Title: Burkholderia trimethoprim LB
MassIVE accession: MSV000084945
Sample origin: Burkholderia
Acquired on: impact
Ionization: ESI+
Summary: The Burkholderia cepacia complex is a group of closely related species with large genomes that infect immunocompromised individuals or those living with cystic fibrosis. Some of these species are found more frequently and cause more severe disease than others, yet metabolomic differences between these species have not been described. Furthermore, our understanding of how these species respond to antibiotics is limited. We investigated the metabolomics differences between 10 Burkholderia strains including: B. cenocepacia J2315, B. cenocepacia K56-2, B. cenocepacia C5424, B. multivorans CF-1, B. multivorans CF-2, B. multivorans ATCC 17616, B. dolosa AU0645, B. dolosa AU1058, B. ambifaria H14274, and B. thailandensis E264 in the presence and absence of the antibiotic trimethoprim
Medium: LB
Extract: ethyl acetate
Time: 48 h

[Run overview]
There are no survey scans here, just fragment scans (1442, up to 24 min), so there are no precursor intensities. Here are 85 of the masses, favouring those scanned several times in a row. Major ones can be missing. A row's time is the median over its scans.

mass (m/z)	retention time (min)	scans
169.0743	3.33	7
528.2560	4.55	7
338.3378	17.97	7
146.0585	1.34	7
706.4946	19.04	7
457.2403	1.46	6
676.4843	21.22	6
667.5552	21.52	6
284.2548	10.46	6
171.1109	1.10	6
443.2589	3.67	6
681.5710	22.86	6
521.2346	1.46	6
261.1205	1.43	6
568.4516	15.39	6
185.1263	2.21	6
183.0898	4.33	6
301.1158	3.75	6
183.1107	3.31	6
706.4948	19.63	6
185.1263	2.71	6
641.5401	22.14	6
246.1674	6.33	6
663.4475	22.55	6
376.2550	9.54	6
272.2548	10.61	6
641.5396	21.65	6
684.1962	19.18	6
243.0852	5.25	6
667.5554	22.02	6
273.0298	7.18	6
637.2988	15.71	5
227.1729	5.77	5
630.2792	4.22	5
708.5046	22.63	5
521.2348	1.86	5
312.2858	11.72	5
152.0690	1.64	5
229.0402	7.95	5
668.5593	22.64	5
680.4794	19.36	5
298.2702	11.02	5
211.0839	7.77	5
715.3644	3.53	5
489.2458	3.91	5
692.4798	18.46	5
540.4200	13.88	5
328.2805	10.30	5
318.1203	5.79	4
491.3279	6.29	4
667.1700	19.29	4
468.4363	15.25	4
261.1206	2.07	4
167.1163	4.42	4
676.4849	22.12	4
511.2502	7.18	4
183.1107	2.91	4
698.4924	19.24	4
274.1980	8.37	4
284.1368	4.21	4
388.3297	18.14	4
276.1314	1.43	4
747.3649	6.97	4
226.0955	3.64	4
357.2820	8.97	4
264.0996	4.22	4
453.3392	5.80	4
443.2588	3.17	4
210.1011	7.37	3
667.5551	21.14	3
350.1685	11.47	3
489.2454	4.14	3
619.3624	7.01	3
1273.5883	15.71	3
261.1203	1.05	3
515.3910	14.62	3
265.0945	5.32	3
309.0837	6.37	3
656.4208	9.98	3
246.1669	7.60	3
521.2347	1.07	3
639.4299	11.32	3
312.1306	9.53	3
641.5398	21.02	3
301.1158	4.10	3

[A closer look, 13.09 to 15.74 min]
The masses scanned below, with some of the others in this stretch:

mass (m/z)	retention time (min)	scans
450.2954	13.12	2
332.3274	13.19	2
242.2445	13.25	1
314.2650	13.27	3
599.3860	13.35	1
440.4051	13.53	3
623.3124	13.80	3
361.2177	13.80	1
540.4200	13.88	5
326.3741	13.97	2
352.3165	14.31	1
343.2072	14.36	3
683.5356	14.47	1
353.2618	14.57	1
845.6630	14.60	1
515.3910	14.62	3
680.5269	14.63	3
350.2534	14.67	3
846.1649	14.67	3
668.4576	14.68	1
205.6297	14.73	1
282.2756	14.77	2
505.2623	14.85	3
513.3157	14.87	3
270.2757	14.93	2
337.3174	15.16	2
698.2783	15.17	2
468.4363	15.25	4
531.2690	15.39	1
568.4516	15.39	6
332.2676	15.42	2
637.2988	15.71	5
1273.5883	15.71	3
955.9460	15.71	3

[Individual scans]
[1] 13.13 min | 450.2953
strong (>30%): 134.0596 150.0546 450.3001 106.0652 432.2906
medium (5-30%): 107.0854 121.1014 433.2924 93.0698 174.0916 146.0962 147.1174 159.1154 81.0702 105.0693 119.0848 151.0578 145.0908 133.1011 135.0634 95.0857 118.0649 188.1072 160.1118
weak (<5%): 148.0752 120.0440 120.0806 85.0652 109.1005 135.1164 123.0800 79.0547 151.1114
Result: Tentative composition C29H40NO3+.
Peaks:
  m/z 81.0702 C6H9+
  m/z 93.0698 C7H9+
  m/z 95.0857 C7H11+
  m/z 105.0693 C8H9+
  m/z 106.0652 C7H8N+
  m/z 107.0854 C8H11+
  m/z 118.0649 C8H8N+
  m/z 119.0848 C9H11+
  m/z 120.0440 C7H6NO+
  m/z 120.0806 C8H10N+
  m/z 121.1014 C9H13+
  m/z 133.1011 C10H13+
  m/z 134.0596 C8H8NO+
  m/z 146.0962 C10H12N+
  m/z 147.1174 C11H15+
  m/z 148.0752 C9H10NO+
  m/z 150.0546 C8H8NO2+
  m/z 159.1154 C12H15+
  m/z 160.1118 C11H14N+
  m/z 174.0916 C11H12NO+
  m/z 188.1072 C12H14NO+
  m/z 432.2906 C29H38NO2+ (H2O lost)
  m/z 450.3001 C29H40NO3+ precursor

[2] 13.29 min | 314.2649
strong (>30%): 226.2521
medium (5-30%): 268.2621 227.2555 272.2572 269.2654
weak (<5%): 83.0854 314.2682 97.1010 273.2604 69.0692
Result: [M+H]+ of C18H35NO3; a weak lead is 2-acetamidohexadecanoic acid, CCCCCCCCCCCCCCC(NC(C)=O)C(=O)O or something close to it. Likely class: Carboxylic acids and derivatives.
Peaks:
  m/z 226.2521 C15H32N+ (C3H4O3 lost)
  m/z 268.2621 C17H34NO+ (CH2O2 lost)
  m/z 272.2572 C16H34NO2+ (C2H2O lost)
  m/z 314.2682 C18H36NO3+ precursor

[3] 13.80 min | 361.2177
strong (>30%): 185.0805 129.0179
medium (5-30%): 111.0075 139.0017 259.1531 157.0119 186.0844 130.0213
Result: Tentatively Tributyl citrate, CCCCOC(=O)CC(O)(CC(=O)OCCCC)C(=O)OCCCC (C18H32O7, [M+H]+). Likely class: Carboxylic acids and derivatives.
Peaks:
  m/z 111.0075 C5H3O3+
  m/z 129.0179 C5H5O4+
  m/z 157.0119 C6H5O5+
  m/z 185.0805 C9H13O4+ (C9H20O3 lost)
  m/z 259.1531 C13H23O5+ (C5H10O2 lost)
Candidates for C18H32O7 [M+H]+, with the chance of each:
  Tributyl citrate, CCCCOC(=O)CC(O)(CC(=O)OCCCC)C(=O)OCCCC (53%)
  tris(2-methylpropyl) 2-hydroxypropane-1,2,3-tricarboxylate, CC(C)COC(=O)CC(O)(CC(=O)OCC(C)C)C(=O)OCC(C)C (5%)
  not listed (42%)

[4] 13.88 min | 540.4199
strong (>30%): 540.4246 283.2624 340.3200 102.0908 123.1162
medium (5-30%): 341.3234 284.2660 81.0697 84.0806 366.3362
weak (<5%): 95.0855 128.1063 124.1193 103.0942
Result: Ion C31H58NO6+, likely [M+H]+ of C31H57NO6; structure open.
Peaks:
  m/z 81.0697 C6H9+
  m/z 84.0806 C5H10N+
  m/z 95.0855 C7H11+
  m/z 102.0908 C5H12NO+
  m/z 123.1162 C9H15+
  m/z 128.1063 C7H14NO+
  m/z 283.2624 C18H35O2+
  m/z 340.3200 C21H42NO2+
  m/z 366.3362 C23H44NO2+ (C8H14O4 lost)
  m/z 540.4246 C31H58NO6+ precursor
Candidates for C31H57NO6 [M+H]+, with the chance of each:
  CCCCCCCCCCCCCCCC(=O)OCCN1C(C)(C)CC(OC(=O)CCC(=O)O)CC1(C)C (in silico) (18%)
  not listed (82%)

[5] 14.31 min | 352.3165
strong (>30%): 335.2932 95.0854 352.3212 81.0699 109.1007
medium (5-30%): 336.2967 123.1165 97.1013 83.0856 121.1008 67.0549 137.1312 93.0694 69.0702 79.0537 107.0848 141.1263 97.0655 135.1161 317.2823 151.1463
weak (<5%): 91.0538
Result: Ion C22H42NO2+, likely [M+NH4]+ of C22H38O2; structure open.
Peaks:
  m/z 67.0549 C5H7+
  m/z 69.0702 C5H9+
  m/z 79.0537 C6H7+
  m/z 81.0699 C6H9+
  m/z 83.0856 C6H11+
  m/z 91.0538 C7H7+
  m/z 93.0694 C7H9+
  m/z 95.0854 C7H11+
  m/z 97.0655 C6H9O+
  m/z 97.1013 C7H13+
  m/z 107.0848 C8H11+
  m/z 109.1007 C8H13+
  m/z 121.1008 C9H13+
  m/z 123.1165 C9H15+
  m/z 135.1161 C10H15+
  m/z 137.1312 C10H17+
  m/z 141.1263 C9H17O+
  m/z 317.2823 C22H37O+ (H2O + NH3 lost)
  m/z 335.2932 C22H39O2+ (NH3 lost)
  m/z 352.3212 C22H42NO2+ precursor

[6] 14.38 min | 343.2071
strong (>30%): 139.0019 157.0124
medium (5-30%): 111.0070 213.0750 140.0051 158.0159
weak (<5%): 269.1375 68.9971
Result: Tentatively tributyl (Z)-prop-1-ene-1,2,3-tricarboxylate, CCCCOC(=O)C=C(CC(=O)OCCCC)C(=O)OCCCC (C18H30O6, [M+H]+).
Peaks:
  m/z 111.0070 C5H3O3+
  m/z 157.0124 C6H5O5+ (C12H26O lost)
  m/z 213.0750 C10H13O5+ (C8H18O lost)
  m/z 269.1375 C14H21O5+ (C4H10O lost)
Candidates for C18H30O6 [M+H]+, with the chance of each:
  tributyl (Z)-prop-1-ene-1,2,3-tricarboxylate, CCCCOC(=O)C=C(CC(=O)OCCCC)C(=O)OCCCC (54%)
  not listed (46%)

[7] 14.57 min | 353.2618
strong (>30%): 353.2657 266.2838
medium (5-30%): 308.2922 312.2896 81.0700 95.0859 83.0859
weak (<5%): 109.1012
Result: By mass alone: 109.1012 C8H13+, 95.0859 C7H11+, 83.0859 C6H11+, 81.0700 C6H9+. Formula: undetermined. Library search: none.

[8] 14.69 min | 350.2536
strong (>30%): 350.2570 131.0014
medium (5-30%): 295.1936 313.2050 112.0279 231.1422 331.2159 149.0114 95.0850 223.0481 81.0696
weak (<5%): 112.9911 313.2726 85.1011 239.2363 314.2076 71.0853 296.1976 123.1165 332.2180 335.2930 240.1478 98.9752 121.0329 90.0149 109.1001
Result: By mass alone: 85.1011 C6H13+, 81.0696 C6H9+, 71.0853 C5H11+. Formula: undetermined. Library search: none.

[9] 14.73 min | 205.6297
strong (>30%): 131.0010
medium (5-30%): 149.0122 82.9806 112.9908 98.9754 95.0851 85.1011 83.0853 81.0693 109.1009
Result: Formula: undetermined. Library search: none.

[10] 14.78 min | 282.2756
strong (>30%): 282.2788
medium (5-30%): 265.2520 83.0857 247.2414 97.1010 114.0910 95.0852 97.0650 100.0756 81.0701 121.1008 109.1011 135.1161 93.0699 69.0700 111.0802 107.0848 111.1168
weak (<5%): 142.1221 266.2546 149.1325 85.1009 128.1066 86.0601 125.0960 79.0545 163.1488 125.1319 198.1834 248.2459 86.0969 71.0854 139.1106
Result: A weak lead: FA 18:1 amide, C18H35NO, [M+H]+.
Peaks:
  m/z 69.0700 C5H9+
  m/z 71.0854 C5H11+
  m/z 79.0545 C6H7+
  m/z 81.0701 C6H9+
  m/z 83.0857 C6H11+ (C12H25NO lost)
  m/z 85.1009 C6H13+ (C12H23NO lost)
  m/z 86.0601 C4H8NO+ (C14H28 lost)
  m/z 86.0969 C5H12N+ (C13H24O lost)
  m/z 93.0699 C7H9+
  m/z 95.0852 C7H11+ (C11H25NO lost)
  m/z 97.0650 C6H9O+ (C12H27N lost)
  m/z 97.1010 C7H13+ (C11H23NO lost)
  m/z 100.0756 C5H10NO+ (C13H26 lost)
  m/z 107.0848 C8H11+
  m/z 109.1011 C8H13+ (C10H23NO lost)
  m/z 111.0802 C7H11O+ (C11H25N lost)
  m/z 111.1168 C8H15+ (C10H21NO lost)
  m/z 114.0910 C6H12NO+ (C12H24 lost)
  m/z 121.1008 C9H13+
  m/z 125.0960 C8H13O+ (C10H23N lost)
  m/z 125.1319 C9H17+ (C9H19NO lost)
  m/z 128.1066 C7H14NO+ (C11H22 lost)
  m/z 135.1161 C10H15+
  m/z 139.1106 C9H15O+ (C9H21N lost)
  m/z 142.1221 C8H16NO+ (C10H20 lost)
  m/z 149.1325 C11H17+
  m/z 198.1834 C12H24NO+ (C6H12 lost)
  m/z 247.2414 C18H31+ (H2O + NH3 lost)
  m/z 265.2520 C18H33O+ (NH3 lost)
  m/z 282.2788 C18H36NO+ precursor

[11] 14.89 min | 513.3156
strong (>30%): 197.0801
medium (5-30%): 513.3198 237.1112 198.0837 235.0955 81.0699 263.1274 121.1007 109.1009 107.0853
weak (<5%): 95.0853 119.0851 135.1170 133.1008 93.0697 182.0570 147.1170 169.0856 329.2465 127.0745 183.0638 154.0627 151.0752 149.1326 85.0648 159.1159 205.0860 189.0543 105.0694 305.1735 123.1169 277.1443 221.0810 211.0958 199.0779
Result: By mass alone: 107.0853 C8H11+, 81.0699 C6H9+. Formula candidates: C26H45N2O8+, score 0.08. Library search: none.

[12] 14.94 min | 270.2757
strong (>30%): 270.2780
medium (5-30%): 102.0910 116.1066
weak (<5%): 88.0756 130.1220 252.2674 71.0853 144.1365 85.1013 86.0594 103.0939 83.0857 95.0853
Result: Ion C17H36NO+, likely [M+H]+ of C17H35NO; structure open. Likely class: Fatty Acyls.
Peaks:
  m/z 71.0853 C5H11+ (C12H25NO lost)
  m/z 83.0857 C6H11+ (C11H25NO lost)
  m/z 85.1013 C6H13+ (C11H23NO lost)
  m/z 86.0594 C4H8NO+ (C13H28 lost)
  m/z 88.0756 C4H10NO+ (C13H26 lost)
  m/z 95.0853 C7H11+
  m/z 102.0910 C5H12NO+ (C12H24 lost)
  m/z 116.1066 C6H14NO+ (C11H22 lost)
  m/z 130.1220 C7H16NO+ (C10H20 lost)
  m/z 252.2674 C17H34N+ (H2O lost)
  m/z 270.2780 C17H36NO+ precursor

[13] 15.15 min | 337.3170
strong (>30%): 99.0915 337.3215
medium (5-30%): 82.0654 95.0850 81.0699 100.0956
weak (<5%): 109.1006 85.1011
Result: Tentative composition C21H41N2O+.
Peaks:
  m/z 81.0699 C6H9+
  m/z 82.0654 C5H8N+
  m/z 95.0850 C7H11+
  m/z 99.0915 C5H11N2+
  m/z 109.1006 C8H13+
  m/z 337.3215 C21H41N2O+ precursor

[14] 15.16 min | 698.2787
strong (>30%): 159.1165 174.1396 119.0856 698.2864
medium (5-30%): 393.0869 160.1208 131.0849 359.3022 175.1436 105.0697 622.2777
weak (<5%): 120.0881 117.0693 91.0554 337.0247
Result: By mass alone: 159.1165 C12H15+, 119.0856 C9H11+, 105.0697 C8H9+. Formula: undetermined. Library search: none.

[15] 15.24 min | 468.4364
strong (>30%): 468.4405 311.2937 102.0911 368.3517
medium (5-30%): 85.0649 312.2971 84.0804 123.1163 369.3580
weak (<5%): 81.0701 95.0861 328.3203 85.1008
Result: [M+H]+ of C29H57NO3; a weak lead is CCCCCCCCCCCCCCCCCC(=O)OCCN1C(C)(C)CC(O)CC1(C)C or something close to it. Likely class: Fatty Acyls.
Peaks:
  m/z 81.0701 C6H9+
  m/z 84.0804 C5H10N+
  m/z 85.0649 C5H9O+
  m/z 102.0911 C5H12NO+
  m/z 123.1163 C9H15+
  m/z 311.2937 C20H39O2+ (C9H19NO lost)
  m/z 368.3517 C23H46NO2+ (C6H12O lost)
  m/z 468.4405 C29H58NO3+ precursor

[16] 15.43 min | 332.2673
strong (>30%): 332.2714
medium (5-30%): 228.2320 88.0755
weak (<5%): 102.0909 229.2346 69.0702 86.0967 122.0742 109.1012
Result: [M+H]+ of C19H38ClNO; a weak lead is N-(3-chloropropyl)hexadecanamide, CCCCCCCCCCCCCCCC(=O)NCCCCl or something close to it.
Peaks:
  m/z 69.0702 C5H9+
  m/z 86.0967 C5H12N+
  m/z 88.0755 C4H10NO+
  m/z 102.0909 C5H12NO+
  m/z 109.1012 C8H13+
  m/z 122.0742 C5H13ClN+
  m/z 228.2320 C14H30NO+ (C5H9Cl lost)
  m/z 332.2714 C19H39ClNO+ precursor

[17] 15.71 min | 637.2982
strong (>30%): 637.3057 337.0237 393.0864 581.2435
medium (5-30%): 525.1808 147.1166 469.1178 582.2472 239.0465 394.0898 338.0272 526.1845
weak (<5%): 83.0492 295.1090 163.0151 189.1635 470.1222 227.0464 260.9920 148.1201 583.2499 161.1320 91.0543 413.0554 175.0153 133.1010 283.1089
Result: Tentative composition C33H51O8P2+. Likely class: Organic phosphoric acids and derivatives.
Peaks:
  m/z 83.0492 C5H7O+
  m/z 147.1166 C11H15+
  m/z 163.0151 C5H8O4P+
  m/z 239.0465 C11H12O4P+
  m/z 393.0864 C15H23O8P2+
  m/z 469.1178 C21H27O8P2+ (C12H24 lost)
  m/z 525.1808 C25H35O8P2+ (C8H16 lost)
  m/z 581.2435 C29H43O8P2+ (C4H8 lost)
  m/z 637.3057 C33H51O8P2+ precursor

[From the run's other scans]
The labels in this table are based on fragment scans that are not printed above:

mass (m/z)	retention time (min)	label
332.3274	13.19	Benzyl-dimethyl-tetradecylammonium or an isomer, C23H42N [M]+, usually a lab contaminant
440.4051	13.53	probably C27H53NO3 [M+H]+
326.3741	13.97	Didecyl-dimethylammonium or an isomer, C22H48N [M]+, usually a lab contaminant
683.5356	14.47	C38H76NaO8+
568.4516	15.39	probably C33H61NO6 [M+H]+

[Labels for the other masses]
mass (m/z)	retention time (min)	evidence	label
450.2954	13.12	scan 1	tentatively C29H40NO3+
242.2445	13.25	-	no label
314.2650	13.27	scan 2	tentatively 2-acetamidohexadecanoic acid or an isomer, C18H35NO3 [M+H]+
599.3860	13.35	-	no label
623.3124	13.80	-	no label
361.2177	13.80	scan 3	tentatively Tributyl citrate, C18H32O7 [M+H]+, usually a lab contaminant
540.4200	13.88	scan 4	probably C31H57NO6 [M+H]+
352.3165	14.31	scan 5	probably C22H38O2 [M+NH4]+
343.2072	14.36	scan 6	tentatively tributyl (Z)-prop-1-ene-1,2,3-tricarboxylate, C18H30O6 [M+H]+, usually a lab contaminant
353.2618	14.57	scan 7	no label
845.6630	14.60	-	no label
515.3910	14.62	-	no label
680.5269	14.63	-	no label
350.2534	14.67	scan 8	no label
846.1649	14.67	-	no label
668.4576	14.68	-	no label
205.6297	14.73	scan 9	no label
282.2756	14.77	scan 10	tentatively FA 18:1 amide, C18H35NO [M+H]+, usually a lab contaminant
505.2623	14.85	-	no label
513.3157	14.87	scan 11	no label
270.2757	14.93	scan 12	probably C17H35NO [M+H]+
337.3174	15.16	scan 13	tentatively C21H41N2O+
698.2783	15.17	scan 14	no label
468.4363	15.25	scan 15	tentatively CCCCCCCCCCCCCCCCCC(=O)OCCN1C(C)(C)CC(O)CC1(C)C or an isomer, C29H57NO3 [M+H]+, usually a lab contaminant
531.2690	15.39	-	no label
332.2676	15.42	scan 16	tentatively N-(3-chloropropyl)hexadecanamide or an isomer, C19H38ClNO [M+H]+
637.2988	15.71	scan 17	tentatively C33H51O8P2+
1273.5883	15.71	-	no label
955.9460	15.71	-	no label